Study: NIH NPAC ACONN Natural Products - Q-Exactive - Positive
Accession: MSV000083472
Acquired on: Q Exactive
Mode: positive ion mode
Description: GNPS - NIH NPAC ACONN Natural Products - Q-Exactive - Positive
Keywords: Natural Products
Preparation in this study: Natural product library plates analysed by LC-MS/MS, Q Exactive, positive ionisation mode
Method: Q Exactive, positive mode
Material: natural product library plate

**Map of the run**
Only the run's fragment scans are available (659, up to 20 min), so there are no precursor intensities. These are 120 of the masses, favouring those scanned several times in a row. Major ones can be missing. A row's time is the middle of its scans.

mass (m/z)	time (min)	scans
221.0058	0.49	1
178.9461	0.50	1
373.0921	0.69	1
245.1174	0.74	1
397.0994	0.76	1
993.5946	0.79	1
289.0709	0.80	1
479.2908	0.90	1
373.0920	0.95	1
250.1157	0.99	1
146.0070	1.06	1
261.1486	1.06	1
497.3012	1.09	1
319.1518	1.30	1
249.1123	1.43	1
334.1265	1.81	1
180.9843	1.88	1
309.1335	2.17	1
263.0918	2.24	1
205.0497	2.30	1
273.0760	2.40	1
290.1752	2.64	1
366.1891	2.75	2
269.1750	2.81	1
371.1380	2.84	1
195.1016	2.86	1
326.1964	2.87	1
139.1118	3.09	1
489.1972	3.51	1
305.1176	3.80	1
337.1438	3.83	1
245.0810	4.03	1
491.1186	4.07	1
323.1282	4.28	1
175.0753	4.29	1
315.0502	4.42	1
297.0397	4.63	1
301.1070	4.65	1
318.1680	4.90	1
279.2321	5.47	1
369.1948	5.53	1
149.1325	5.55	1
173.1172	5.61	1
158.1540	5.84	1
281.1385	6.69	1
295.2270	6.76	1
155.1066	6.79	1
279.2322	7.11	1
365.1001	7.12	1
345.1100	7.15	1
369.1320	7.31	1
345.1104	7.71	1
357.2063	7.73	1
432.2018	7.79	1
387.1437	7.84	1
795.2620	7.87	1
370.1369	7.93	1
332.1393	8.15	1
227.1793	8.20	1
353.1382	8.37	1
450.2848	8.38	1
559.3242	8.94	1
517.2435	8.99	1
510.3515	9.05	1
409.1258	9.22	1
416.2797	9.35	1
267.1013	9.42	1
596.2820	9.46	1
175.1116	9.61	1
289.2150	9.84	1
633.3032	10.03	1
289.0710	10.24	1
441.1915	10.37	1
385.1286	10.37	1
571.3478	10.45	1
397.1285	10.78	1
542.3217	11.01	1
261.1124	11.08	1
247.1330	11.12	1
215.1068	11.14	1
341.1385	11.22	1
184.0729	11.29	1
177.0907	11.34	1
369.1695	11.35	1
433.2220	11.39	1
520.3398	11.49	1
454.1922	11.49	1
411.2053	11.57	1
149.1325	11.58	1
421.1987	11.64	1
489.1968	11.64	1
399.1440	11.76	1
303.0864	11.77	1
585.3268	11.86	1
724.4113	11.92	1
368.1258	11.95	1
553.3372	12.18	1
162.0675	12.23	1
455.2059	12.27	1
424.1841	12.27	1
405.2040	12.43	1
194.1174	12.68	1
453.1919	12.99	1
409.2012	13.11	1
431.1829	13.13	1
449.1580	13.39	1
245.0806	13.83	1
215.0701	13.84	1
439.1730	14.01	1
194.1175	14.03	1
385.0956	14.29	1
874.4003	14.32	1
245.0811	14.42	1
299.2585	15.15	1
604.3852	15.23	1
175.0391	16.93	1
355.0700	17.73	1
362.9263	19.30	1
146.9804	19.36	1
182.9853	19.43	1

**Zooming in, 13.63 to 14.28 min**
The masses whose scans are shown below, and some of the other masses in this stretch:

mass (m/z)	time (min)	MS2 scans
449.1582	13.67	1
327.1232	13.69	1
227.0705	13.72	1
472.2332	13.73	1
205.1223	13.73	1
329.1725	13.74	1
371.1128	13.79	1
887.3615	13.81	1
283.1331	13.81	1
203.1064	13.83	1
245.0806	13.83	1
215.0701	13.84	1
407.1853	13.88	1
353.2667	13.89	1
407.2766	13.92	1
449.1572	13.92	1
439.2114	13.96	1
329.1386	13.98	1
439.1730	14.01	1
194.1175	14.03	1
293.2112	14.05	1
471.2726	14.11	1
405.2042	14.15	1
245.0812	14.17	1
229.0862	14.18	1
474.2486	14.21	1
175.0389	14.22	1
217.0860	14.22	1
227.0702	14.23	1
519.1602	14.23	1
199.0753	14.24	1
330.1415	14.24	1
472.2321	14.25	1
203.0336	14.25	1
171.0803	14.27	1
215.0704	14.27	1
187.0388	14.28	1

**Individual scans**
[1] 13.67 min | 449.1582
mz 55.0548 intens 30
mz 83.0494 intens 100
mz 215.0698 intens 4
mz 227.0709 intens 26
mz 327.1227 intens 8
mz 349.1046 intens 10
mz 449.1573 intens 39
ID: C24H26NaO7+; most likely C24H26O7 as [M+Na]+. No structure assigned. Estimated probability 0.99. Class: Coumarins and derivatives.
Peak assignments: m/z 55.0548 C4H7+ | m/z 83.0494 C5H7O+ | m/z 215.0698 C13H11O3+ | m/z 227.0709 C14H11O3+ | m/z 327.1227 C19H19O5+ | m/z 349.1046 C19H18NaO5+ | m/z 449.1573 precursor
Candidates for C24H26O7 [M+Na]+, with the chance of each: 0.17 CC=C(C)C(=O)OC1c2c(ccc3ccc(=O)oc23)OC(C)(C)C1OC(=O)C(C)=CC | 0.13 CC(C)=CC(=O)OC1c2c(ccc3ccc(=O)oc23)OC(C)(C)C1OC(=O)C=C(C)C | 0.10 Calipteryxin, CC=C(C)C(=O)OC1C(OC(=O)C=C(C)C)c2c(ccc3ccc(=O)oc23)OC1(C)C | 0.04 Decursidin, CC(C)=CC(=O)OC1c2cc3ccc(=O)oc3cc2OC(C)(C)C1OC(=O)C=C(C)C | 0.04 CCC=CC(=O)OC1c2c(ccc3ccc(=O)oc23)OC(C)(C)C1OC(=O)C=CCC | 0.52 other

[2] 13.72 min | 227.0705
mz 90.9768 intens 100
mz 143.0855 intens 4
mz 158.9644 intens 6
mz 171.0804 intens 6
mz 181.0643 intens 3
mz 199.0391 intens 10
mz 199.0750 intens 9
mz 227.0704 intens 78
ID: The ion is C14H11O3+. Much of the strong signal is not assigned to this ion.

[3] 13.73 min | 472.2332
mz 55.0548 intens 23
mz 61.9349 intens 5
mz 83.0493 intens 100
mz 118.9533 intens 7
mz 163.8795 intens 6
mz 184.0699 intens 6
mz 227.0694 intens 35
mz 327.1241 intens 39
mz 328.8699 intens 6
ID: C26H34NO7+; most likely C26H30O7 as [M+NH4]+. No structure assigned. Estimated probability 0.98. Class: Coumarins and derivatives.
Peak assignments: m/z 55.0548 C4H7+ | m/z 83.0493 C5H7O+ | m/z 227.0694 C14H11O3+

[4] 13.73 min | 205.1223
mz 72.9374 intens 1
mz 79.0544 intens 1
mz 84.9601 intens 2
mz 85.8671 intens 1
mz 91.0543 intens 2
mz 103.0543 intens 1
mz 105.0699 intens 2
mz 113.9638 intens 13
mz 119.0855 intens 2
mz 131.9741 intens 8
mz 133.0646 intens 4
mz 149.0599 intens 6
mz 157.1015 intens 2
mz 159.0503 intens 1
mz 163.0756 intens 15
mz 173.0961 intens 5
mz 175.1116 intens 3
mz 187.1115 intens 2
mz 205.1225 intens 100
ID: The ion is C13H17O2+. Estimated probability 0.93.
Peak assignments: m/z 79.0544 C6H7+ | m/z 91.0543 C7H7+ | m/z 103.0543 C8H7+ | m/z 105.0699 C8H9+ | m/z 119.0855 C9H11+ (C4H6O2 lost) | m/z 133.0646 C9H9O+ (C4H8O lost) | m/z 149.0599 C9H9O2+ (C4H8 lost) | m/z 157.1015 C12H13+ (CH4O2 lost) | m/z 163.0756 C10H11O2+ (C3H6 lost) | m/z 173.0961 C12H13O+ (CH4O lost) | m/z 175.1116 C12H15O+ (CH2O lost) | m/z 187.1115 C13H15O+ (H2O lost) | m/z 205.1225 precursor

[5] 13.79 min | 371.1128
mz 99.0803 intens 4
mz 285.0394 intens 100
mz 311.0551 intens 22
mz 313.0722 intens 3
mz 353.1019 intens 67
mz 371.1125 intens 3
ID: Tentatively Norsolorinic acid, CCCCCC(=O)c1c(O)cc2c(c1O)C(=O)c1c(O)cc(O)cc1C2=O (C20H18O7, [M+H]+). Estimated probability 0.59. Class: Anthracenes.
Peak assignments: m/z 285.0394 C15H9O6+ (C5H10O lost) | m/z 311.0551 C17H11O6+ (C3H8O lost) | m/z 353.1019 C20H17O6+ (H2O lost) | m/z 371.1125 precursor
Candidates for C20H18O7 [M+H]+, with the chance of each: 0.59 Norsolorinic acid, CCCCCC(=O)c1c(O)cc2c(c1O)C(=O)c1c(O)cc(O)cc1C2=O | 0.11 5'-epi-averufanin, CC1CCCC(c2c(O)cc3c(c2O)C(=O)c2c(O)cc(O)cc2C3=O)O1 | 0.04 CC(O)CCC1COc2cc3c(c(O)c21)C(=O)c1c(O)cc(O)cc1C3=O | 0.26 other

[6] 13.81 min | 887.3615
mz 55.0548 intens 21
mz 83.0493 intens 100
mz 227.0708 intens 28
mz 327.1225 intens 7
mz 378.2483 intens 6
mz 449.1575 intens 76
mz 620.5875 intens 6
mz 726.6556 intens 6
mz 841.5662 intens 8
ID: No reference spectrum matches. No formula scored well. Low-mass fragments fit 83.0493 C5H7O+, 55.0548 C4H7+.

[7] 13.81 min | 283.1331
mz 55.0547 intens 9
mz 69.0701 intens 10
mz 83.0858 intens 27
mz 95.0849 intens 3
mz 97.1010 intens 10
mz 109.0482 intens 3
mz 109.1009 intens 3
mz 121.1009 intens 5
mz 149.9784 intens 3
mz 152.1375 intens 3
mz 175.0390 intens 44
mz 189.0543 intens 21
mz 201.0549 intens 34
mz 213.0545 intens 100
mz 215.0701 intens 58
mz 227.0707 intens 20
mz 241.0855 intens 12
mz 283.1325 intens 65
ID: The ion is C18H19O3+. Estimated probability 0.99.
Peak assignments: m/z 55.0547 C4H7+ | m/z 69.0701 C5H9+ | m/z 83.0858 C6H11+ | m/z 97.1010 C7H13+ | m/z 121.1009 C9H13+ | m/z 175.0390 C10H7O3+ | m/z 189.0543 C11H9O3+ (C7H10 lost) | m/z 201.0549 C12H9O3+ (C6H10 lost) | m/z 213.0545 C13H9O3+ (C5H10 lost) | m/z 215.0701 C13H11O3+ (C5H8 lost) | m/z 227.0707 C14H11O3+ (C4H8 lost) | m/z 241.0855 C15H13O3+ (C3H6 lost) | m/z 283.1325 precursor

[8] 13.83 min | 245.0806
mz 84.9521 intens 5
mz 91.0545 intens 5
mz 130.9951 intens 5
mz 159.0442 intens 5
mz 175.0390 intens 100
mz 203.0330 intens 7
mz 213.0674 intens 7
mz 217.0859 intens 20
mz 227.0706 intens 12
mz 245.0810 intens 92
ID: C14H13O4+; most likely C14H12O4 as [M+H]+. No structure assigned. Estimated probability 0.70. Class: Coumarins and derivatives.
Peak assignments: m/z 91.0545 C7H7+ | m/z 159.0442 C10H7O2+ (C4H6O2 lost) | m/z 175.0390 C10H7O3+ (C4H6O lost) | m/z 203.0330 C11H7O4+ (C3H6 lost) | m/z 217.0859 C13H13O3+ (CO lost) | m/z 227.0706 C14H11O3+ (H2O lost) | m/z 245.0810 precursor

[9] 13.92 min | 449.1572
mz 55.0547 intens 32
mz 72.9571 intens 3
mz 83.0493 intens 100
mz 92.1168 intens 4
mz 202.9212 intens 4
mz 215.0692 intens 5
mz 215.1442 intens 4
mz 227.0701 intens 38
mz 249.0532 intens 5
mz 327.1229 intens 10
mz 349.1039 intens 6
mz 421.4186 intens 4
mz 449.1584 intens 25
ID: C24H26NaO7+; most likely C24H26O7 as [M+Na]+. No structure assigned. Estimated probability 0.98. Class: Coumarins and derivatives.
Peak assignments: m/z 55.0547 C4H7+ | m/z 83.0493 C5H7O+ | m/z 227.0701 C14H11O3+ | m/z 249.0532 C14H10NaO3+ | m/z 327.1229 C19H19O5+ | m/z 349.1039 C19H18NaO5+ | m/z 449.1584 precursor
Candidates for C24H26O7 [M+Na]+, with the chance of each: 0.17 CC=C(C)C(=O)OC1c2c(ccc3ccc(=O)oc23)OC(C)(C)C1OC(=O)C(C)=CC | 0.13 CC(C)=CC(=O)OC1c2c(ccc3ccc(=O)oc23)OC(C)(C)C1OC(=O)C=C(C)C | 0.10 Calipteryxin, CC=C(C)C(=O)OC1C(OC(=O)C=C(C)C)c2c(ccc3ccc(=O)oc23)OC1(C)C | 0.04 Decursidin, CC(C)=CC(=O)OC1c2cc3ccc(=O)oc3cc2OC(C)(C)C1OC(=O)C=C(C)C | 0.04 CCC=CC(=O)OC1c2c(ccc3ccc(=O)oc23)OC(C)(C)C1OC(=O)C=CCC | 0.52 other

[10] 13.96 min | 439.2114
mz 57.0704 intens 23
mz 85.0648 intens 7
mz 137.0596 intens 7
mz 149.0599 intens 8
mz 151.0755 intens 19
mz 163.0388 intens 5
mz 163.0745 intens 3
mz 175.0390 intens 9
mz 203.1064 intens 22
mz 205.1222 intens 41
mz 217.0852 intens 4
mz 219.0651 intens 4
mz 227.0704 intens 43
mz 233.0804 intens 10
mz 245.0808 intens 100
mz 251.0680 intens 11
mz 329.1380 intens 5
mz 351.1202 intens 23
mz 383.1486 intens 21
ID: Tentative composition C26H31O6+. Estimated probability 0.76.
Peak assignments: m/z 57.0704 C4H9+ | m/z 85.0648 C5H9O+ | m/z 137.0596 C8H9O2+ | m/z 149.0599 C9H9O2+ | m/z 151.0755 C9H11O2+ | m/z 163.0388 C9H7O3+ | m/z 175.0390 C10H7O3+ | m/z 203.1064 C13H15O2+ | m/z 205.1222 C13H17O2+ | m/z 217.0852 C13H13O3+ | m/z 227.0704 C14H11O3+ | m/z 233.0804 C13H13O4+ | m/z 245.0808 C14H13O4+ | m/z 329.1380 C19H21O5+ | m/z 383.1486 C22H23O6+ (C4H8 lost)

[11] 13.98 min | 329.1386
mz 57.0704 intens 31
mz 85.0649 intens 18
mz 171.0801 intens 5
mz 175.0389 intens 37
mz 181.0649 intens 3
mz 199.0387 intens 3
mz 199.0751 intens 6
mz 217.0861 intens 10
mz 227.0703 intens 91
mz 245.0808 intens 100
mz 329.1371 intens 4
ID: The ion is C19H21O5+. Estimated probability 1.00. Class: Coumarins and derivatives.
Peak assignments: m/z 57.0704 C4H9+ | m/z 85.0649 C5H9O+ | m/z 171.0801 C12H11O+ | m/z 175.0389 C10H7O3+ | m/z 199.0751 C13H11O2+ | m/z 217.0861 C13H13O3+ | m/z 227.0703 C14H11O3+ | m/z 245.0808 C14H13O4+ (C5H8O lost) | m/z 329.1371 precursor

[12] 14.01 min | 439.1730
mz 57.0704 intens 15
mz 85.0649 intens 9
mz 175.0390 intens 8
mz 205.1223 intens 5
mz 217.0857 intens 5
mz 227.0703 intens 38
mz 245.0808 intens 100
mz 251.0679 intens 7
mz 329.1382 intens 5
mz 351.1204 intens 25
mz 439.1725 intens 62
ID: Tentatively CC(C)CC(=O)OC1C(OC(=O)C(C)C)c2c(ccc3ccc(=O)oc23)OC1(C)C (C23H28O7, [M+Na]+). Estimated probability 0.59. Class: Coumarins and derivatives.
Peak assignments: m/z 57.0704 C4H9+ | m/z 85.0649 C5H9O+ | m/z 175.0390 C10H7O3+ | m/z 205.1223 C13H17O2+ | m/z 217.0857 C13H13O3+ | m/z 227.0703 C14H11O3+ | m/z 245.0808 C14H13O4+ | m/z 251.0679 C14H12NaO3+ | m/z 329.1382 C19H21O5+ | m/z 351.1204 C19H20NaO5+ (C4H8O2 lost) | m/z 439.1725 precursor
Candidates for C23H28O7 [M+Na]+, with the chance of each: 0.59 CC(C)CC(=O)OC1C(OC(=O)C(C)C)c2c(ccc3ccc(=O)oc23)OC1(C)C | 0.09 CC(C)CC(=O)OC1c2c(ccc3ccc(=O)oc23)OC(C)(C)C1OC(=O)C(C)C | 0.08 CCC(C)C(=O)OC1c2c(ccc3ccc(=O)oc23)OC(C)(C)C1OC(=O)C(C)C | 0.24 other

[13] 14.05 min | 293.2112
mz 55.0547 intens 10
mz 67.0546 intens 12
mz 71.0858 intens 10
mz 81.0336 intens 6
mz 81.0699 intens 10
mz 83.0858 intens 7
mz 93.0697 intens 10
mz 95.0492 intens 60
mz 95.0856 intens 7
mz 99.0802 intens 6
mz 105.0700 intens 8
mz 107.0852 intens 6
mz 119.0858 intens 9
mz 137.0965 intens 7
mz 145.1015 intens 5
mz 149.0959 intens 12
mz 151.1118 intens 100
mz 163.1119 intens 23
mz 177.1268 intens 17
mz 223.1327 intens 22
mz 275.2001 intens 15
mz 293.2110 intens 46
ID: The ion is C18H29O3+. Estimated probability 1.00.
Peak assignments: m/z 55.0547 C4H7+ | m/z 67.0546 C5H7+ | m/z 71.0858 C5H11+ | m/z 81.0336 C5H5O+ | m/z 81.0699 C6H9+ | m/z 83.0858 C6H11+ | m/z 93.0697 C7H9+ | m/z 95.0492 C6H7O+ | m/z 95.0856 C7H11+ | m/z 99.0802 C6H11O+ | m/z 105.0700 C8H9+ | m/z 107.0852 C8H11+ | m/z 119.0858 C9H11+ | m/z 137.0965 C9H13O+ | m/z 145.1015 C11H13+ | m/z 149.0959 C10H13O+ | m/z 151.1118 C10H15O+ | m/z 163.1119 C11H15O+ | m/z 177.1268 C12H17O+ | m/z 223.1327 C13H19O3+ (C5H10 lost) | m/z 275.2001 C18H27O2+ (H2O lost) | m/z 293.2110 precursor

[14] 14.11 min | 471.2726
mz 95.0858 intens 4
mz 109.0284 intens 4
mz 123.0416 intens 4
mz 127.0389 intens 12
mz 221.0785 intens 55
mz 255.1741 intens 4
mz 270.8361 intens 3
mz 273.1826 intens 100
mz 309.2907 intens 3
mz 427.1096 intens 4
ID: Tentative composition C26H40NaO6+. Estimated probability 0.78.
Peak assignments: m/z 109.0284 C6H5O2+ | m/z 123.0416 C5H8NaO2+ | m/z 127.0389 C6H7O3+ | m/z 221.0785 C10H14NaO4+ | m/z 273.1826 C16H26NaO2+

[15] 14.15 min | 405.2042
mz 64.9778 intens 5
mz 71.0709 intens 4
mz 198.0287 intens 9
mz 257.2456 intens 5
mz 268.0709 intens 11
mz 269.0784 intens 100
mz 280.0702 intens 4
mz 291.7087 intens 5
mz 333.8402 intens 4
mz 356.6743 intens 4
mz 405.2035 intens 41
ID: Tentative composition C24H30NaO4+. Estimated probability 0.66.
Peak assignments: m/z 268.0709 C14H13NaO4+• | m/z 269.0784 C14H14NaO4+ | m/z 405.2035 precursor

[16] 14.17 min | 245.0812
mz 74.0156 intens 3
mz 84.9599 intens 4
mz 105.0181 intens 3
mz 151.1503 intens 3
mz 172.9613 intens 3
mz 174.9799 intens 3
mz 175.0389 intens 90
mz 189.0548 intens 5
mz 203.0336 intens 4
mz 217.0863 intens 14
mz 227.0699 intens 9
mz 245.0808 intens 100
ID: The ion is C14H13O4+. Estimated probability 1.00. Class: Coumarins and derivatives.
Peak assignments: m/z 175.0389 C10H7O3+ (C4H6O lost) | m/z 189.0548 C11H9O3+ (C3H4O lost) | m/z 203.0336 C11H7O4+ (C3H6 lost) | m/z 217.0863 C13H13O3+ (CO lost) | m/z 227.0699 C14H11O3+ (H2O lost) | m/z 245.0808 precursor

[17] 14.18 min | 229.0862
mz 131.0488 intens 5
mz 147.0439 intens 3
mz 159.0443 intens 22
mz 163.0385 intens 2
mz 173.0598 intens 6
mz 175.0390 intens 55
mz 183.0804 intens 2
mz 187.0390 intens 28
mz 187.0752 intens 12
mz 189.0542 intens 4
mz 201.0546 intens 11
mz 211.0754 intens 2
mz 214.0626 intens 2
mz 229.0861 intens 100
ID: The ion is C14H13O3+. Estimated probability 1.00.
Peak assignments: m/z 131.0488 C9H7O+ (C5H6O2 lost) | m/z 147.0439 C9H7O2+ (C5H6O lost) | m/z 159.0443 C10H7O2+ (C4H6O lost) | m/z 173.0598 C11H9O2+ (C3H4O lost) | m/z 175.0390 C10H7O3+ (C4H6 lost) | m/z 187.0390 C11H7O3+ (C3H6 lost) | m/z 187.0752 C12H11O2+ (C2H2O lost) | m/z 189.0542 C11H9O3+ (C3H4 lost) | m/z 201.0546 C12H9O3+ (C2H4 lost) | m/z 211.0754 C14H11O2+ (H2O lost) | m/z 229.0861 precursor

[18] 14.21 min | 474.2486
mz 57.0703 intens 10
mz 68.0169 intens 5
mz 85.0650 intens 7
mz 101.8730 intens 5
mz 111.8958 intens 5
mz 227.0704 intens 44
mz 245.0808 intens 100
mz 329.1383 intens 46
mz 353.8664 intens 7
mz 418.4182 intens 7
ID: C26H36NO7+; most likely C26H32O7 as [M+NH4]+. No structure assigned. Estimated probability 0.96. Class: Coumarins and derivatives.
Peak assignments: m/z 57.0703 C4H9+ | m/z 85.0650 C5H9O+ | m/z 227.0704 C14H11O3+ | m/z 245.0808 C14H13O4+ | m/z 329.1383 C19H21O5+

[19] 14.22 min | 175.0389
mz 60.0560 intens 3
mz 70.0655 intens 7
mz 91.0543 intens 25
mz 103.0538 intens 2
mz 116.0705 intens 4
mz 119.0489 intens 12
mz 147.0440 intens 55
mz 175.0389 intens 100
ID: Formula only (level 4): ion C10H7O3+; adduct uncertain.
Peak assignments: m/z 91.0543 C7H7+ (C3O3 lost) | m/z 119.0489 C8H7O+ (C2O2 lost) | m/z 147.0440 C9H7O2+ (CO lost) | m/z 175.0389 precursor

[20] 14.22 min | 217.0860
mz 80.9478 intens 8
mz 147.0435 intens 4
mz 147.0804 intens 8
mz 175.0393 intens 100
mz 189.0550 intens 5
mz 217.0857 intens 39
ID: Tentative composition C13H13O3+. Estimated probability 0.73.
Peak assignments: m/z 147.0804 C10H11O+ (C3H2O2 lost) | m/z 175.0393 C10H7O3+ (C3H6 lost) | m/z 189.0550 C11H9O3+ (C2H4 lost) | m/z 217.0857 precursor

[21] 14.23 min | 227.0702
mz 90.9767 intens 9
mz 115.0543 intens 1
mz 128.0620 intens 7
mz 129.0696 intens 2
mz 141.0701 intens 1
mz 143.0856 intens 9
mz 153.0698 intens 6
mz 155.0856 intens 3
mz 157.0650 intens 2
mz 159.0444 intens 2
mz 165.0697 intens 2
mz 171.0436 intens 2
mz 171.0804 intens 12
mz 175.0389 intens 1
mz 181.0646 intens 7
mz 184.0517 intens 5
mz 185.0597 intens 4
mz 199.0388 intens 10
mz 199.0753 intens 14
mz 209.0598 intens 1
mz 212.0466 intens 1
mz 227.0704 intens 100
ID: The ion is C14H11O3+. Estimated probability 1.00. Class: Coumarins and derivatives.
Peak assignments: m/z 115.0543 C9H7+ | m/z 128.0620 C10H8+• | m/z 129.0696 C10H9+ (C4H2O3 lost) | m/z 141.0701 C11H9+ (C3H2O3 lost) | m/z 143.0856 C11H11+ (C3O3 lost) | m/z 153.0698 C12H9+ (C2H2O3 lost) | m/z 155.0856 C12H11+ (C2O3 lost) | m/z 157.0650 C11H9O+ (C3H2O2 lost) | m/z 159.0444 C10H7O2+ (C4H4O lost) | m/z 165.0697 C13H9+ (CH2O3 lost) | m/z 171.0436 C11H7O2+ (C3H4O lost) | m/z 171.0804 C12H11O+ (C2O2 lost) | m/z 175.0389 C10H7O3+ (C4H4 lost) | m/z 181.0646 C13H9O+ (CH2O2 lost) | m/z 184.0517 C12H8O2+• | m/z 185.0597 C12H9O2+ (C2H2O lost) | m/z 199.0388 C12H7O3+ (C2H4 lost) | m/z 199.0753 C13H11O2+ (CO lost) | m/z 209.0598 C14H9O2+ (H2O lost) | m/z 227.0704 precursor

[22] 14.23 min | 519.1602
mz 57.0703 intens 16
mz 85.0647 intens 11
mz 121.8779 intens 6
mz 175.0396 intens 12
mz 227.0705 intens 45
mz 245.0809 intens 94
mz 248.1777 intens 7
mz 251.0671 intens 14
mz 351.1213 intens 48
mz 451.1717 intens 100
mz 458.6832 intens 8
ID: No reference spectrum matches. No formula scored well. Low-mass fragments fit 85.0647 C5H9O+, 57.0703 C4H9+.

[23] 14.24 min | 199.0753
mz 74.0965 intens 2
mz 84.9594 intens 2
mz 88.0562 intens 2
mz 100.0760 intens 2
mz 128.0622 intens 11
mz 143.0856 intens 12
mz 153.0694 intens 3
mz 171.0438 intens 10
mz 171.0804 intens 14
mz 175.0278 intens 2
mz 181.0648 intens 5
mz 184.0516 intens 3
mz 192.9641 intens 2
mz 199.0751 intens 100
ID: The ion is C13H11O2+. Estimated probability 1.00.
Peak assignments: m/z 128.0622 C10H8+• | m/z 143.0856 C11H11+ (C2O2 lost) | m/z 153.0694 C12H9+ (CH2O2 lost) | m/z 171.0438 C11H7O2+ (C2H4 lost) | m/z 171.0804 C12H11O+ (CO lost) | m/z 181.0648 C13H9O+ (H2O lost) | m/z 184.0516 C12H8O2+• | m/z 199.0751 precursor

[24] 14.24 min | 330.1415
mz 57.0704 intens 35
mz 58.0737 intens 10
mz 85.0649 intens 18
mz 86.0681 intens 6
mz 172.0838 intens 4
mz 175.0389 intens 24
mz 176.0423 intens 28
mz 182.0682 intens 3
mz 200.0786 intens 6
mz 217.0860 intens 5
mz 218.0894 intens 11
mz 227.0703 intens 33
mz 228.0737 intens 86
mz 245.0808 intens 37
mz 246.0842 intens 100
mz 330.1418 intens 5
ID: Reads as calcium adduct ion (CaC14H28NO3S+). Estimated probability 0.54.

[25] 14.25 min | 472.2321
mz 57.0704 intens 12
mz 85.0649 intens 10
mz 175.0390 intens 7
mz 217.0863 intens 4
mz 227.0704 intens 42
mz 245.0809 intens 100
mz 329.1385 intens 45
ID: Tentative composition C26H34NO7+. Estimated probability 0.77.
Peak assignments: m/z 57.0704 C4H9+ | m/z 85.0649 C5H9O+ | m/z 175.0390 C10H7O3+ | m/z 227.0704 C14H11O3+ | m/z 245.0809 C14H13O4+ | m/z 329.1385 C19H21O5+

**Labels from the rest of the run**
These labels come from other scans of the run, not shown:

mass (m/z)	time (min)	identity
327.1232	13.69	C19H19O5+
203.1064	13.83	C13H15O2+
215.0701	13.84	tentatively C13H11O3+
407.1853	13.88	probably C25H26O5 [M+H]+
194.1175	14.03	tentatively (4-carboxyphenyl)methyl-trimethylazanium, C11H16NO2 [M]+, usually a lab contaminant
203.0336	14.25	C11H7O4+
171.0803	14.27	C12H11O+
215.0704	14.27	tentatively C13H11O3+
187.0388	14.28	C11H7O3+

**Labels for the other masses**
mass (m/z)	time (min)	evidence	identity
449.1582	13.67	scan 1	probably C24H26O7 [M+Na]+
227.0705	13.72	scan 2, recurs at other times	probably C14H11O3+ (the spectrum may be mixed) (perhaps background, or a peak's tail)
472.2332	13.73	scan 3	probably C26H30O7 [M+NH4]+
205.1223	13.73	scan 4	C13H17O2+
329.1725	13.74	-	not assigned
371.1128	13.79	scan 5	tentatively Norsolorinic acid, C20H18O7 [M+H]+
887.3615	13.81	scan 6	not assigned
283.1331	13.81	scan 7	C18H19O3+
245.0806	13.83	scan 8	probably C14H12O4 [M+H]+
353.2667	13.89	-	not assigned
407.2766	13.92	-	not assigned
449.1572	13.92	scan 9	probably C24H26O7 [M+Na]+
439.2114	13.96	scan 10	tentatively C26H31O6+
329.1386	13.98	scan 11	C19H21O5+
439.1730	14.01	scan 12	tentatively CC(C)CC(=O)OC1C(OC(=O)C(C)C)c2c(ccc3ccc(=O)oc23)OC1(C)C, C23H28O7 [M+Na]+
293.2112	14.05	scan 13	C18H29O3+
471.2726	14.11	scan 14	tentatively C26H40NaO6+
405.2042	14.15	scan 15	tentatively C24H30NaO4+
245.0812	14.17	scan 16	C14H13O4+
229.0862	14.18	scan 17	C14H13O3+
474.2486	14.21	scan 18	probably C26H32O7 [M+NH4]+
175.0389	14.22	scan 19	C10H7O3+
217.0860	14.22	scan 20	tentatively C13H13O3+
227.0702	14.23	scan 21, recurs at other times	C14H11O3+ (perhaps background, or a peak's tail)
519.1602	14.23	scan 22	not assigned
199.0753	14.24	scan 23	C13H11O2+
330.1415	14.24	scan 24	probably a calcium adduct ion
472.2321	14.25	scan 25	tentatively C26H34NO7+